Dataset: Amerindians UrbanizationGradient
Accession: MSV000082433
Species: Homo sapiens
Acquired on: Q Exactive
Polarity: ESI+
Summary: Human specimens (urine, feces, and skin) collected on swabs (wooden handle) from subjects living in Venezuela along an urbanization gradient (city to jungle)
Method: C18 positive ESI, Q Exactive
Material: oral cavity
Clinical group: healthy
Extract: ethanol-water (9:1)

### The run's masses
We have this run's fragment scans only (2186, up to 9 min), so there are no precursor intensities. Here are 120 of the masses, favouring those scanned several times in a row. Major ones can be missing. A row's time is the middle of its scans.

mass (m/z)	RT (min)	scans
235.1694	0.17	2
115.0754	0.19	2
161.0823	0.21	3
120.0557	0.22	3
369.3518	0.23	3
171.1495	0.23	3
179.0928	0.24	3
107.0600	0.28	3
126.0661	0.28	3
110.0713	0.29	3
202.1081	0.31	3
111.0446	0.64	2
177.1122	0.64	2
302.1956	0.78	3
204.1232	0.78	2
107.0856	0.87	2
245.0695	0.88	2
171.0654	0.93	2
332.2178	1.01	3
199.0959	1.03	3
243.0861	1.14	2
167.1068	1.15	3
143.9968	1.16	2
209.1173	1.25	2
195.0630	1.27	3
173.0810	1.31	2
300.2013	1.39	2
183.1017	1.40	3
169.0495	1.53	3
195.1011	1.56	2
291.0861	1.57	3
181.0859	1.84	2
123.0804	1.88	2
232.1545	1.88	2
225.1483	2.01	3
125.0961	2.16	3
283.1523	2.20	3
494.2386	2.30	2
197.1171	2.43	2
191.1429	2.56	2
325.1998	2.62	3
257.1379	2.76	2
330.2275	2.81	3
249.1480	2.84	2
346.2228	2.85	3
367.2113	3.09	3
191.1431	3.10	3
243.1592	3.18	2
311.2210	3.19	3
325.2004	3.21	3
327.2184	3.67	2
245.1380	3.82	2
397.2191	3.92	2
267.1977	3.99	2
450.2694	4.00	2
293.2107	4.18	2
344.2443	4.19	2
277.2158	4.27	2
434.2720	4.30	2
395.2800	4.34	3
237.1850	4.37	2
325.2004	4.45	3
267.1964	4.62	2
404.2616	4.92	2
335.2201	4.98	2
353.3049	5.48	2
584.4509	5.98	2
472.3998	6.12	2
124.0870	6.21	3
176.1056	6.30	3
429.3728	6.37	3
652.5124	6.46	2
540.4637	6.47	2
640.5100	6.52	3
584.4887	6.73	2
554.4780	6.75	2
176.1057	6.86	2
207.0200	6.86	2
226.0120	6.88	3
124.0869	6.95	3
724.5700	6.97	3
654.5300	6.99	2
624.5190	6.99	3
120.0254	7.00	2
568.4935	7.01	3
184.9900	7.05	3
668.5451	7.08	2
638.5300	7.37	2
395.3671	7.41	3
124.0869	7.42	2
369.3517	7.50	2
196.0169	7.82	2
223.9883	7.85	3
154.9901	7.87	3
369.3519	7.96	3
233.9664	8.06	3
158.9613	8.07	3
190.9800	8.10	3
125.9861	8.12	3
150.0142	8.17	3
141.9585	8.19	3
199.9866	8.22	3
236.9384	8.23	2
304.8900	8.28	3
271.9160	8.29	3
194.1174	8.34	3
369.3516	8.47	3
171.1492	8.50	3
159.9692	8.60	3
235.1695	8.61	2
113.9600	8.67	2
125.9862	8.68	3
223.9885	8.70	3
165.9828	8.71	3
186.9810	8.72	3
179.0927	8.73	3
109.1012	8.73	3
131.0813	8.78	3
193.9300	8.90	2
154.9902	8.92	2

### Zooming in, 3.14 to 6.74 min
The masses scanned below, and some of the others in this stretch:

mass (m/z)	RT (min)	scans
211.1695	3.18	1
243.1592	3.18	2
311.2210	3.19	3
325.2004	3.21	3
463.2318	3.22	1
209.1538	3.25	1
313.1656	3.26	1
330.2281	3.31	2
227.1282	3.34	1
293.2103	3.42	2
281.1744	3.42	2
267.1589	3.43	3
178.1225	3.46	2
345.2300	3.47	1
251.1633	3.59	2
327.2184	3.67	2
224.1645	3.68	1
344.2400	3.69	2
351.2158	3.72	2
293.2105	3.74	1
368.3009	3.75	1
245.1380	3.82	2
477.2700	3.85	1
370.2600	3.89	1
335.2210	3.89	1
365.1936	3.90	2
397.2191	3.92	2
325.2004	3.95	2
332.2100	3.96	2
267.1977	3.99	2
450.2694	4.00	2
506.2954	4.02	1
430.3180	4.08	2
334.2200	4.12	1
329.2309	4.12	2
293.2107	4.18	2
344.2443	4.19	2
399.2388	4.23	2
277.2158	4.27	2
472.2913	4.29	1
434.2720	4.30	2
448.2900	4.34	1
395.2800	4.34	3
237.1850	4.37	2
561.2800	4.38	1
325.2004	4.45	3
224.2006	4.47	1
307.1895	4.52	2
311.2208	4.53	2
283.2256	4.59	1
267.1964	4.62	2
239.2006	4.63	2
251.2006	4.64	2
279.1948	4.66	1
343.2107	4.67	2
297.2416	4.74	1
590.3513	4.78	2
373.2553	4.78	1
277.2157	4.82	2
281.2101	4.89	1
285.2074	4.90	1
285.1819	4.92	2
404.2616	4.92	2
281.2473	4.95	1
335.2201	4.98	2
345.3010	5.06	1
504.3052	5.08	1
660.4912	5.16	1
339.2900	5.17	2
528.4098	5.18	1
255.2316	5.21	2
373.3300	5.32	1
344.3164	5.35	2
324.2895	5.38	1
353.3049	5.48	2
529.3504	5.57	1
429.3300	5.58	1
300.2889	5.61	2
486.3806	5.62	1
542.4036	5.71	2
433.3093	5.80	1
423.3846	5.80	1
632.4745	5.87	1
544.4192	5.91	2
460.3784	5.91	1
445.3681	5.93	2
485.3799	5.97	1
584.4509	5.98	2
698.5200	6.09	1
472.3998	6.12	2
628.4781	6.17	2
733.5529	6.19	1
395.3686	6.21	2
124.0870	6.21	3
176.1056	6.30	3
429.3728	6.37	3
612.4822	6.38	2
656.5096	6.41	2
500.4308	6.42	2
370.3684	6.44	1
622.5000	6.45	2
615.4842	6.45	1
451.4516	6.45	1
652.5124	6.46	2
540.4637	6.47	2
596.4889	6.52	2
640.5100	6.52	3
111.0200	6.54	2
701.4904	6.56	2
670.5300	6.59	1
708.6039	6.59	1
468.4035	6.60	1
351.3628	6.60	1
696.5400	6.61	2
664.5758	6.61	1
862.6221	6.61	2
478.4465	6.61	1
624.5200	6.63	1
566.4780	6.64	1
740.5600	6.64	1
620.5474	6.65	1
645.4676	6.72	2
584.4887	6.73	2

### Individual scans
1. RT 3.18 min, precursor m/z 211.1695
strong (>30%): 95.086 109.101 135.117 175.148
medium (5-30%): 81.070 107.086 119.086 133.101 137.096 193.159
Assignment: Composition C13H23O2+; not identified further.
Fragment ions:
193.159 C13H21O+
175.148 C13H19+
137.096 C9H13O+
135.117 C10H15+
109.101 C8H13+
107.086 C8H11+
95.086 C7H11+
81.070 C6H9+

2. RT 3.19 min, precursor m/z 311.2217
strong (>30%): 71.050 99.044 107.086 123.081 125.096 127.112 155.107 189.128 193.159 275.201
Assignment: Composition C18H31O4+; not identified further.
Fragment ions:
275.201 C18H27O2+
193.159 C13H21O+
155.107 C9H15O2+
127.112 C8H15O+
107.086 C8H11+
99.044 C5H7O2+
71.050 C4H7O+

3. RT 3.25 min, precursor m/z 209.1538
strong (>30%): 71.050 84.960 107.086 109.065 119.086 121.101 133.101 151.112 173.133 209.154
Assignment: Composition C13H21O2+; not identified further.
Fragment ions:
209.154 C13H21O2+ precursor
173.133 C13H17+
151.112 C10H15O+
119.086 C9H11+
109.065 C7H9O+
107.086 C8H11+
71.050 C4H7O+

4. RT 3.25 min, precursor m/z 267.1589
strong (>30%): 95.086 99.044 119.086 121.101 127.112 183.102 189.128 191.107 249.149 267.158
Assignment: Composition C15H23O4+; not identified further.
Fragment ions:
267.158 C15H23O4+ precursor
249.149 C15H21O3+
191.107 C12H15O2+
189.128 C13H17O+
183.102 C10H15O3+
127.112 C8H15O+
119.086 C9H11+
99.044 C5H7O2+
95.086 C7H11+

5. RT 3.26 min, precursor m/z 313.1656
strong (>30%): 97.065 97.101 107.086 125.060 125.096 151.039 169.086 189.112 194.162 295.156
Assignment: Ion formula probably C16H25O6+.
Fragment ions:
295.156 C16H23O5+
189.112 C9H17O4+
169.086 C9H13O3+
151.039 C8H7O3+
125.060 C7H9O2+
107.086 C8H11+
97.101 C7H13+
97.065 C6H9O+

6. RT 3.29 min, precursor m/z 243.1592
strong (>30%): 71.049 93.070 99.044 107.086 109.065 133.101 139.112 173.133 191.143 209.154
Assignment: Likely formula C13H22O4 ([M+H]+, ion C13H23O4+).
Fragment ions:
139.112 C9H15O+
109.065 C7H9O+
107.086 C8H11+
99.044 C5H7O2+
93.070 C7H9+
71.049 C4H7O+

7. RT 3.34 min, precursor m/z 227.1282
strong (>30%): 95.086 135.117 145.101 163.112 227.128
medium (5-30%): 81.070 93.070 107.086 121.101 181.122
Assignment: Composition C12H19O4+; not identified further.
Fragment ions:
227.128 C12H19O4+ precursor
181.122 C11H17O2+
163.112 C11H15O+
145.101 C11H13+
135.117 C10H15+
107.086 C8H11+
95.086 C7H11+
93.070 C7H9+
81.070 C6H9+

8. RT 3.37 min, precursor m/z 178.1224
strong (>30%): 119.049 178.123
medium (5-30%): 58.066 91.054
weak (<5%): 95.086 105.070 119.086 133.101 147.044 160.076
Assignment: Composition C11H16NO+; not identified further.
Possible structures for C11H16NO [M]+ (probability):
0.16 (2-formylphenyl)methyl-trimethylazanium, C[N+](C)(C)Cc1ccccc1C=O
0.09 trimethyl(phenacyl)azanium, C[N+](C)(C)CC(=O)c1ccccc1
0.06 (3-formylphenyl)methyl-trimethylazanium, C[N+](C)(C)Cc1cccc(C=O)c1
0.69 not listed
Fragment ions:
178.123 C11H16NO+ precursor
119.049 C8H7O+
105.070 C8H9+
91.054 C7H7+
58.066 C3H8N+

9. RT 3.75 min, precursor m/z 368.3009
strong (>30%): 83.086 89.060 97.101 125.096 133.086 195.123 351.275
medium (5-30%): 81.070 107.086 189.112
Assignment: Ion formula probably C18H42NO6+.
Fragment ions:
351.275 C18H39O6+
195.123 C8H19O5+
189.112 C9H17O4+
107.086 C8H11+
97.101 C7H13+
89.060 C4H9O2+
83.086 C6H11+
81.070 C6H9+

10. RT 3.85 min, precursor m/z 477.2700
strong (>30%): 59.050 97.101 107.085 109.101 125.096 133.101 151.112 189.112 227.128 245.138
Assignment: Ion formula probably C23H41O10+. This ion alone may not settle the call.
Fragment ions:
245.138 C12H21O5+
227.128 C12H19O4+
189.112 C9H17O4+
151.112 C10H15O+
109.101 C8H13+
107.085 C8H11+
97.101 C7H13+
59.050 C3H7O+

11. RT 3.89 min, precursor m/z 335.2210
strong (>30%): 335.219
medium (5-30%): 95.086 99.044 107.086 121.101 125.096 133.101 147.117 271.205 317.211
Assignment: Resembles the [M+H-H2O]+ spectrum of Dihydroartemisinin (CC1CCC2C(C)C(O)OC3OC4(C)CCC1C32OO4, m/z 267.1591); the precursor differs by +C5H8. 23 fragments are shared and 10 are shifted. Ion formula C20H31O4+. Treat the relationship as a lead only.
Fragment ions:
335.219 C20H31O4+ precursor
317.211 C20H29O3+
271.205 C19H27O+
147.117 C11H15+
107.086 C8H11+
95.086 C7H11+

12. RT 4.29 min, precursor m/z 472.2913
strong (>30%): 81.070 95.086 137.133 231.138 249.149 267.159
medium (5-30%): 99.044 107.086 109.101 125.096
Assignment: Likely formula C24H38O8 ([M+NH4]+, ion C24H42NO8+).
Fragment ions:
267.159 C15H23O4+
249.149 C15H21O3+
231.138 C15H19O2+
137.133 C10H17+
109.101 C8H13+
107.086 C8H11+
99.044 C5H7O2+
95.086 C7H11+
81.070 C6H9+

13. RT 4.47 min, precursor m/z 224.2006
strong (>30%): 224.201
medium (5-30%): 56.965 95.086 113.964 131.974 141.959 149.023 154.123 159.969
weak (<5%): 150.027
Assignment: Ion formula probably C14H26NO+. The call may need more than this one scan.

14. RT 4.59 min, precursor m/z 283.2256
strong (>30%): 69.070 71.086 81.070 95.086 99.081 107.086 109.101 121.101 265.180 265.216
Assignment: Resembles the [M+H-H2O]+ spectrum of FA 16:1 (m/z 237.2213); the precursor differs by +CH2O2. (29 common, 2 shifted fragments) That gives C17H31O3+. Treat the relationship as a lead only.
Fragment ions:
265.216 C17H29O2+
109.101 C8H13+
107.086 C8H11+
99.081 C6H11O+
95.086 C7H11+
81.070 C6H9+
71.086 C5H11+
69.070 C5H9+

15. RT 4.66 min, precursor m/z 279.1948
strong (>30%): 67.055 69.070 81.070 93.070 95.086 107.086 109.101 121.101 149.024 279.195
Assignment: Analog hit: FA 18:4 | [M+H]+ | delta +1.9793 | +O -CH2. 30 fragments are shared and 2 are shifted. Likely C17H26O3, observed as [M+H]+. The formula is firmer than the structure.
Fragment ions:
279.195 C17H27O3+ precursor
109.101 C8H13+
107.086 C8H11+
95.086 C7H11+
93.070 C7H9+
81.070 C6H9+
69.070 C5H9+
67.055 C5H7+

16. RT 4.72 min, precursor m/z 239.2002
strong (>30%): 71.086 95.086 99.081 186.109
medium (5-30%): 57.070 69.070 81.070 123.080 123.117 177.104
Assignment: Composition C15H27O2+; not identified further.
Fragment ions:
123.117 C9H15+
99.081 C6H11O+
95.086 C7H11+
81.070 C6H9+
71.086 C5H11+
69.070 C5H9+
57.070 C4H9+

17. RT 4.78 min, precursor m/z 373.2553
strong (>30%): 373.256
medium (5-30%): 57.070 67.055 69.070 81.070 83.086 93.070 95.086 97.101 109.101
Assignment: Likely formula C18H38O6 ([M+Na]+, ion C18H38NaO6+). Likely class: Organooxygen compounds. This ion alone may not settle the call.
Fragment ions:
373.256 C18H38NaO6+ precursor
109.101 C8H13+
97.101 C7H13+
95.086 C7H11+
93.070 C7H9+
83.086 C6H11+
81.070 C6H9+
69.070 C5H9+
67.055 C5H7+
57.070 C4H9+

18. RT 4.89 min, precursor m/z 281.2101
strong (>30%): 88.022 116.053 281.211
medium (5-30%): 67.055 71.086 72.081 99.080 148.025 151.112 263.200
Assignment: Likely formula C17H28O3 ([M+H]+, ion C17H29O3+). Some main peaks are unassigned, so the spectrum may be mixed.

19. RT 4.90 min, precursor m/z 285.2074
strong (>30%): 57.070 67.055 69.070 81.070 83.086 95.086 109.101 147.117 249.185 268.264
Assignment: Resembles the [M+H]+ spectrum of Nephrosteranic acid (CCCCCCCCCCCC1OC(=O)C(C)C1C(=O)O, m/z 299.2217); the precursor differs by -CH2. (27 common, 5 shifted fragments) That gives C16H28O4 ([M+H]+). The scaffold is a hypothesis.
Fragment ions:
249.185 C16H25O2+
147.117 C11H15+
109.101 C8H13+
95.086 C7H11+
83.086 C6H11+
81.070 C6H9+
69.070 C5H9+
67.055 C5H7+
57.070 C4H9+

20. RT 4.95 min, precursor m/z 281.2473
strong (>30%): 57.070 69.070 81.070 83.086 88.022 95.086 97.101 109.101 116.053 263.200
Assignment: Composition C18H33O2+; not identified further. Likely class: Fatty Acyls.
Fragment ions:
109.101 C8H13+
97.101 C7H13+
95.086 C7H11+
83.086 C6H11+
81.070 C6H9+
69.070 C5H9+
57.070 C4H9+

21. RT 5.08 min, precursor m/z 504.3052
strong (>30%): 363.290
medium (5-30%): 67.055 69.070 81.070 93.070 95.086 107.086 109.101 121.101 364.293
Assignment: Composition C25H47NO7P+; not identified further. Likely class: Glycerophospholipids.
Fragment ions:
363.290 C23H39O3+
109.101 C8H13+
107.086 C8H11+
95.086 C7H11+
93.070 C7H9+
81.070 C6H9+
69.070 C5H9+
67.055 C5H7+

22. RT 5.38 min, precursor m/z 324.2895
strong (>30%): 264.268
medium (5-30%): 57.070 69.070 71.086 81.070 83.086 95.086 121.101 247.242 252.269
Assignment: Composition C20H38NO2+; not identified further. Likely class: Sphingolipids.
Fragment ions:
264.268 C18H34N+
252.269 C17H34N+
247.242 C18H31+
95.086 C7H11+
83.086 C6H11+
81.070 C6H9+
71.086 C5H11+
69.070 C5H9+
57.070 C4H9+

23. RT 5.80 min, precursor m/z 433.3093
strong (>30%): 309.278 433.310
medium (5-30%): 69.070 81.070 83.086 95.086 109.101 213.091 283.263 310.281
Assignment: Composition C28H42NaO2+; not identified further. This ion alone may not settle the call.
Fragment ions:
433.310 C28H42NaO2+ precursor
283.263 C18H35O2+
213.091 C14H13O2+
109.101 C8H13+
95.086 C7H11+
83.086 C6H11+
81.070 C6H9+
69.070 C5H9+

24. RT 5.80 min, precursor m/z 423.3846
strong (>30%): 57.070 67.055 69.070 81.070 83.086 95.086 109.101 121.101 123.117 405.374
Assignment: Composition C27H51O3+; not identified further. Likely class: Fatty Acyls.
Fragment ions:
405.374 C27H49O2+
123.117 C9H15+
109.101 C8H13+
95.086 C7H11+
83.086 C6H11+
81.070 C6H9+
69.070 C5H9+
67.055 C5H7+
57.070 C4H9+

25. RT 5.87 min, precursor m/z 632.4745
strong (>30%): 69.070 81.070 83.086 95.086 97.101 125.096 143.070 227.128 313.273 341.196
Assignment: Composition C34H66NO9+; not identified further.
Fragment ions:
341.196 C18H29O6+
313.273 C19H37O3+
227.128 C12H19O4+
143.070 C7H11O3+
97.101 C7H13+
95.086 C7H11+
83.086 C6H11+
81.070 C6H9+
69.070 C5H9+

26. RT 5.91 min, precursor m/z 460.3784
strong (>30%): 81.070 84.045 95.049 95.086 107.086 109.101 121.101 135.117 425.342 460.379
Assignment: Ion formula probably C29H50NO3+.
Fragment ions:
460.379 C29H50NO3+ precursor
425.342 C29H45O2+
135.117 C10H15+
109.101 C8H13+
107.086 C8H11+
95.086 C7H11+
95.049 C6H7O+
81.070 C6H9+

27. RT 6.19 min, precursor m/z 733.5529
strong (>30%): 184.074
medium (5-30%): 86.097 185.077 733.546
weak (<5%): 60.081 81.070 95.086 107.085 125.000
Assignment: Ion formula probably C39H78N2O8P+.
Fragment ions:
733.546 C39H78N2O8P+ precursor
184.074 C5H15NO4P+
125.000 C2H6O4P+
86.097 C5H12N+

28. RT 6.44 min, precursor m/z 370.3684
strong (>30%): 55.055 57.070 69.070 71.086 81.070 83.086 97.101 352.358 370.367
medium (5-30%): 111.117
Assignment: Composition C23H48NO2+; not identified further. Likely class: Fatty Acyls.
Fragment ions:
370.367 C23H48NO2+ precursor
352.358 C23H46NO+
111.117 C8H15+
97.101 C7H13+
83.086 C6H11+
81.070 C6H9+
71.086 C5H11+
69.070 C5H9+
57.070 C4H9+
55.055 C4H7+

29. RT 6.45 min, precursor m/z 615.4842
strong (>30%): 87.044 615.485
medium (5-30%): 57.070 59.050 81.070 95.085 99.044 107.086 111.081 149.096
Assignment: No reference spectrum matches. Formula candidates: C35H67O8+, score 0.63; C36H63N4O4+, score 0.11. The first would be C35H66O8 as [M+H]+. If C35H67O8+: assigned product ions: 149.096 C10H13O+, 111.081 C7H11O+, 107.086 C8H11+, 99.044 C5H7O2+, 95.085 C7H11+, 87.044 C4H7O2+, 81.070 C6H9+, 59.050 C3H7O+, 57.070 C4H9+.

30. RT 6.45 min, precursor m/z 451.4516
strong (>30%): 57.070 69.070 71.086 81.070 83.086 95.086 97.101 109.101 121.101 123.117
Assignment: Level 4: C30H59O2+.
Fragment ions:
123.117 C9H15+
109.101 C8H13+
97.101 C7H13+
95.086 C7H11+
83.086 C6H11+
81.070 C6H9+
71.086 C5H11+
69.070 C5H9+
57.070 C4H9+

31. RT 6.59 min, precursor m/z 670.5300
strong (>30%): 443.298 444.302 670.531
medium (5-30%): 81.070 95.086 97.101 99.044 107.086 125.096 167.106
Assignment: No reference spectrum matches. No formula scored well. Low-mass fragments fit 107.086 C8H11+, 97.101 C7H13+, 95.086 C7H11+, 81.070 C6H9+.

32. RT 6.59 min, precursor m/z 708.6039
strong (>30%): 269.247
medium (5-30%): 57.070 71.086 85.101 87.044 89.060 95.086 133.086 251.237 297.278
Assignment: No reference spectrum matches. No formula scored well. Low-mass fragments fit 95.086 C7H11+, 89.060 C4H9O2+, 87.044 C4H7O2+, 85.101 C6H13+, 71.086 C5H11+, 57.070 C4H9+.

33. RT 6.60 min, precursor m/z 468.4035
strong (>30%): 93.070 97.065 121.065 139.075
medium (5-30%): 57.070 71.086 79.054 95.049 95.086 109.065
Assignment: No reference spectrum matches. Formula candidates: C28H54NO4+, score 0.87. If C28H54NO4+: peaks explained: 139.075 C8H11O2+, 121.065 C8H9O+, 109.065 C7H9O+, 97.065 C6H9O+, 95.086 C7H11+, 95.049 C6H7O+, 93.070 C7H9+, 79.054 C6H7+, 71.086 C5H11+, 57.070 C4H9+.

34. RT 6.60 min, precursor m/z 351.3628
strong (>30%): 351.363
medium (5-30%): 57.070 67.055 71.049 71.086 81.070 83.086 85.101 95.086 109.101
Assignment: Ion formula probably C24H47O+.
Possible structures for C24H48O2 [M+H-H2O]+ (probability):
0.08 CCCCCCCCCCCCCCCCCCCCC(=O)CCCO (in silico)
0.03 CCCCCCCCCCCCCCCCCCC(O)CC(=O)CCC (in silico)
0.89 not listed
Fragment ions:
351.363 C24H47O+ precursor
109.101 C8H13+
95.086 C7H11+
85.101 C6H13+
83.086 C6H11+
81.070 C6H9+
71.086 C5H11+
71.049 C4H7O+
67.055 C5H7+
57.070 C4H9+

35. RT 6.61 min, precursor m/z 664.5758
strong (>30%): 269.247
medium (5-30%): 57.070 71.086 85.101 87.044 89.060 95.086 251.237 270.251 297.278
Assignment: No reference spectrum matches. No formula scored well. Low-mass fragments fit 95.086 C7H11+, 89.060 C4H9O2+, 87.044 C4H7O2+, 85.101 C6H13+, 71.086 C5H11+, 57.070 C4H9+.

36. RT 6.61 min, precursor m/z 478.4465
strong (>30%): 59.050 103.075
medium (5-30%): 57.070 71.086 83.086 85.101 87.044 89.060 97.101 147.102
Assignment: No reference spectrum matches. No formula scored well. Low-mass fragments fit 97.101 C7H13+, 89.060 C4H9O2+, 87.044 C4H7O2+, 85.101 C6H13+, 83.086 C6H11+, 71.086 C5H11+, 59.050 C3H7O+, 57.070 C4H9+.

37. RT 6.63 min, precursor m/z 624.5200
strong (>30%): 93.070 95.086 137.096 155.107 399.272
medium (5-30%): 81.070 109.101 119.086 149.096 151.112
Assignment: Ion formula probably C37H70NO6+.
Fragment ions:
399.272 C22H39O6+
155.107 C9H15O2+
151.112 C10H15O+
149.096 C10H13O+
137.096 C9H13O+
119.086 C9H11+
109.101 C8H13+
95.086 C7H11+
93.070 C7H9+
81.070 C6H9+

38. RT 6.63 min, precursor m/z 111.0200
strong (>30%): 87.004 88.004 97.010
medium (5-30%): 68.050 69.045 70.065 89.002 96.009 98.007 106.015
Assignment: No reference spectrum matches. No formula scored well.

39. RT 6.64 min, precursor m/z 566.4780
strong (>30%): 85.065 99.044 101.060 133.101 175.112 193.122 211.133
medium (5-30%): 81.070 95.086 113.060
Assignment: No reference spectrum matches. Formula candidates: C34H64NO5+, score 0.75. The first would be C34H60O5 as [M+NH4]+. If C34H64NO5+: fragment formulas: 211.133 C12H19O3+, 193.122 C12H17O2+, 175.112 C12H15O+, 113.060 C6H9O2+, 101.060 C5H9O2+, 99.044 C5H7O2+, 95.086 C7H11+, 85.065 C5H9O+, 81.070 C6H9+.

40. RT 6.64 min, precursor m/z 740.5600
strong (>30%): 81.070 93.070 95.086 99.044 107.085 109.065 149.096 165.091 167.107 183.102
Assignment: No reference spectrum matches. Formula candidates: C42H79NO7P+, score 0.71; C49H74NO4+, score 0.23. The first would be C42H78NO7P as [M+H]+. If C42H79NO7P+: assigned ions: 183.102 C10H15O3+, 167.107 C10H15O2+, 165.091 C10H13O2+, 149.096 C10H13O+, 109.065 C7H9O+, 107.085 C8H11+, 99.044 C5H7O2+, 95.086 C7H11+, 93.070 C7H9+, 81.070 C6H9+.

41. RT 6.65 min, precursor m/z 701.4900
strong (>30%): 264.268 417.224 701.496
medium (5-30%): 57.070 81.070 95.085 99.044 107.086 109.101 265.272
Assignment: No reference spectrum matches. No formula scored well. Low-mass fragments fit 109.101 C8H13+, 107.086 C8H11+, 95.085 C7H11+, 81.070 C6H9+, 57.070 C4H9+.

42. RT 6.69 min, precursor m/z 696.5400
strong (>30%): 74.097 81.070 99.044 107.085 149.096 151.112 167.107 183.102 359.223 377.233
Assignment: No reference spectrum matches. Formula candidates: C40H74NO8+, score 0.81. The first would be C40H73NO8 as [M+H]+. If C40H74NO8+: peaks explained: 377.233 C22H33O5+, 359.223 C22H31O4+, 183.102 C10H15O3+, 167.107 C10H15O2+, 151.112 C10H15O+, 149.096 C10H13O+, 107.085 C8H11+, 99.044 C5H7O2+, 81.070 C6H9+, 74.097 C4H12N+.

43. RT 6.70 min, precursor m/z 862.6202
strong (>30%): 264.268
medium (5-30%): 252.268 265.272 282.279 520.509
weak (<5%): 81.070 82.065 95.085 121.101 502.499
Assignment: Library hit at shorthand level: Hex2Cer 18:1;O2/16:0 | C46H87NO13 | [M+H]+. Double-bond positions are not determined. Belongs to dihexosylceramide.
Fragment ions:
520.509 C34H66NO2+
502.499 C34H64NO+
282.279 C18H36NO+
264.268 C18H34N+
252.268 C17H34N+
95.085 C7H11+
82.065 C5H8N+

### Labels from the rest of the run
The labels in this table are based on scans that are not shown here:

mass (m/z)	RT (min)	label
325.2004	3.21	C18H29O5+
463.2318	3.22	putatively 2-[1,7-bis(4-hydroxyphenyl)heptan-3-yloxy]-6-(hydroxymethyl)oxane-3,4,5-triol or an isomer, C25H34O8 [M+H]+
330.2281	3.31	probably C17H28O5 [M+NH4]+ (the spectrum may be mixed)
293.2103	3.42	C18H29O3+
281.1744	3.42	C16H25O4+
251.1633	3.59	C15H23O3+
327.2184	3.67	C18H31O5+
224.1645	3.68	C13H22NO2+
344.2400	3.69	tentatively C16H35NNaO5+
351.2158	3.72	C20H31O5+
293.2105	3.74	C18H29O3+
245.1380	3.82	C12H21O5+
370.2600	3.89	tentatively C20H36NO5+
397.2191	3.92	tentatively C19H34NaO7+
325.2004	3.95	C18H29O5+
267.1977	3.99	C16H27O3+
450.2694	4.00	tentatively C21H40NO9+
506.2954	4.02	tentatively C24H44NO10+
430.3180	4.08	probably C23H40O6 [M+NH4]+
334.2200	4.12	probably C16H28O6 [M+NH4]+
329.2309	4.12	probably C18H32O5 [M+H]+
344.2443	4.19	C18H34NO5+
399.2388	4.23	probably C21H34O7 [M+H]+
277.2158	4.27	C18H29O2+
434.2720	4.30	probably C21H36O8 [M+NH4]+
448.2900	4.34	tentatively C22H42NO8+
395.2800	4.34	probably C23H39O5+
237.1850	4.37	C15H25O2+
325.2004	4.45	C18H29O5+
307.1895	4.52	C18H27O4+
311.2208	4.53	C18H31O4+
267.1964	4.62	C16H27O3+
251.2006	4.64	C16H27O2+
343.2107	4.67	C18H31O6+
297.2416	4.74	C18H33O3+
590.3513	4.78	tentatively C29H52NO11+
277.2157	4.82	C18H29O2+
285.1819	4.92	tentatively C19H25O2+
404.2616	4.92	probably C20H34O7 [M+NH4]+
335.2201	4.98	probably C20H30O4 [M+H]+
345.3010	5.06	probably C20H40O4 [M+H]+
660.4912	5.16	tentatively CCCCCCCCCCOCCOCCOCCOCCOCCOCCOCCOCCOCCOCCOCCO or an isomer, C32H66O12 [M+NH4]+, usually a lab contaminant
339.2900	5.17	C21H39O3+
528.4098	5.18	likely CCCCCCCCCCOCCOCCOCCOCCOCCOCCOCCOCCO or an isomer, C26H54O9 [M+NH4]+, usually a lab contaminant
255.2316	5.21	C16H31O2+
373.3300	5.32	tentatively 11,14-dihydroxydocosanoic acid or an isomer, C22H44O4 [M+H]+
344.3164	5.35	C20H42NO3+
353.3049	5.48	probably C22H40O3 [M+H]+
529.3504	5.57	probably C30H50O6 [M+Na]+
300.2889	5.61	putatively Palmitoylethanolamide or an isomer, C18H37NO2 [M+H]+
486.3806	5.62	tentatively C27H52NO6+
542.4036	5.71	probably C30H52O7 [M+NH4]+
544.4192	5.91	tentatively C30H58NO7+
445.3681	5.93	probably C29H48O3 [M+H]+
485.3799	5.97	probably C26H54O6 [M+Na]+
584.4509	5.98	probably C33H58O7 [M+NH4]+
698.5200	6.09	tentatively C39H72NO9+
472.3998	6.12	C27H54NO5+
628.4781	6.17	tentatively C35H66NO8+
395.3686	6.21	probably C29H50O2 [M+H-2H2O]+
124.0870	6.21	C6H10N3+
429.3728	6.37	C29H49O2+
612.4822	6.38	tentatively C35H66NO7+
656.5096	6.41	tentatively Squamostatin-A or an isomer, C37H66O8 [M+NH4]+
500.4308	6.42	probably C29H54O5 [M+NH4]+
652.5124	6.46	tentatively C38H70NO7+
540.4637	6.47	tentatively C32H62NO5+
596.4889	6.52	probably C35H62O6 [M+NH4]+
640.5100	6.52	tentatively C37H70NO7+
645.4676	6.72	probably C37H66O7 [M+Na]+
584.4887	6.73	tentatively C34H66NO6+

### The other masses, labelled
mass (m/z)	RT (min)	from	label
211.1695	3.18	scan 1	C13H23O2+
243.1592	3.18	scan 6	probably C13H22O4 [M+H]+
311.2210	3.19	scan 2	C18H31O4+
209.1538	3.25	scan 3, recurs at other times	C13H21O2+ (perhaps background, or a peak's tail)
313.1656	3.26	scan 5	tentatively C16H25O6+
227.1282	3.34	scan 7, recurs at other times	C12H19O4+ (perhaps background, or a peak's tail)
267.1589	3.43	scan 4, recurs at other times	C15H23O4+ (perhaps background, or a peak's tail)
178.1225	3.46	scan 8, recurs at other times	C11H16NO+ (perhaps background, or a peak's tail)
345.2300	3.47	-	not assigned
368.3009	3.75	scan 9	tentatively C18H42NO6+
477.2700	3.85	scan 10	tentatively C23H41O10+
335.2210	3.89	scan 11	C20H31O4+
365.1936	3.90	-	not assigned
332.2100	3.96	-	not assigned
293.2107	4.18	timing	probably [M+H-2H2O]+ of the molecule that gives 329.2309 (C18H32O5)
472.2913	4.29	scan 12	probably C24H38O8 [M+NH4]+
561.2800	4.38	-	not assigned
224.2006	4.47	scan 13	tentatively C14H26NO+
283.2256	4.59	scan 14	C17H31O3+
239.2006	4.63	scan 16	C15H27O2+
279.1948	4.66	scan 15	probably C17H26O3 [M+H]+
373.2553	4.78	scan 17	probably C18H38O6 [M+Na]+
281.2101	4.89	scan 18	probably C17H28O3 [M+H]+ (the spectrum may be mixed)
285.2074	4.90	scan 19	probably C16H28O4 [M+H]+
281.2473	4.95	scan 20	C18H33O2+
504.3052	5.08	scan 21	C25H47NO7P+
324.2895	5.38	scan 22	C20H38NO2+
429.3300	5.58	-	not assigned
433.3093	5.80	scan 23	probably C28H42NaO2+
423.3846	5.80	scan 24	C27H51O3+
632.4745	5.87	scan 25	C34H66NO9+
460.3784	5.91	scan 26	tentatively C29H50NO3+
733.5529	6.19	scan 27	tentatively C39H78N2O8P+
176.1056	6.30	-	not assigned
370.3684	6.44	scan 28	C23H48NO2+
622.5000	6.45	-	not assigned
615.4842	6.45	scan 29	not assigned
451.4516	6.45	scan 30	C30H59O2+
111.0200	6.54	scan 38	not assigned
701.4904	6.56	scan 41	not assigned
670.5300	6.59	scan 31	not assigned
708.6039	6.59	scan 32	not assigned
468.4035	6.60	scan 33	not assigned
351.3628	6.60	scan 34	tentatively C24H47O+
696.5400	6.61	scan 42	not assigned
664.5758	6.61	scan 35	not assigned
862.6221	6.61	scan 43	putatively Hex2Cer 18:1;O2/16:0, C46H87NO13 [M+H]+
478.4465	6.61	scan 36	not assigned
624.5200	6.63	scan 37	tentatively C37H70NO6+
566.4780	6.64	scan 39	not assigned
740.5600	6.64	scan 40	not assigned
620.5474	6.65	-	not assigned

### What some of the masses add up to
- At 4.12 min, 2 masses probably come from one molecule, C18H32O5: 329.2309 [M+H]+ and 293.2107 [M+H-2H2O]+.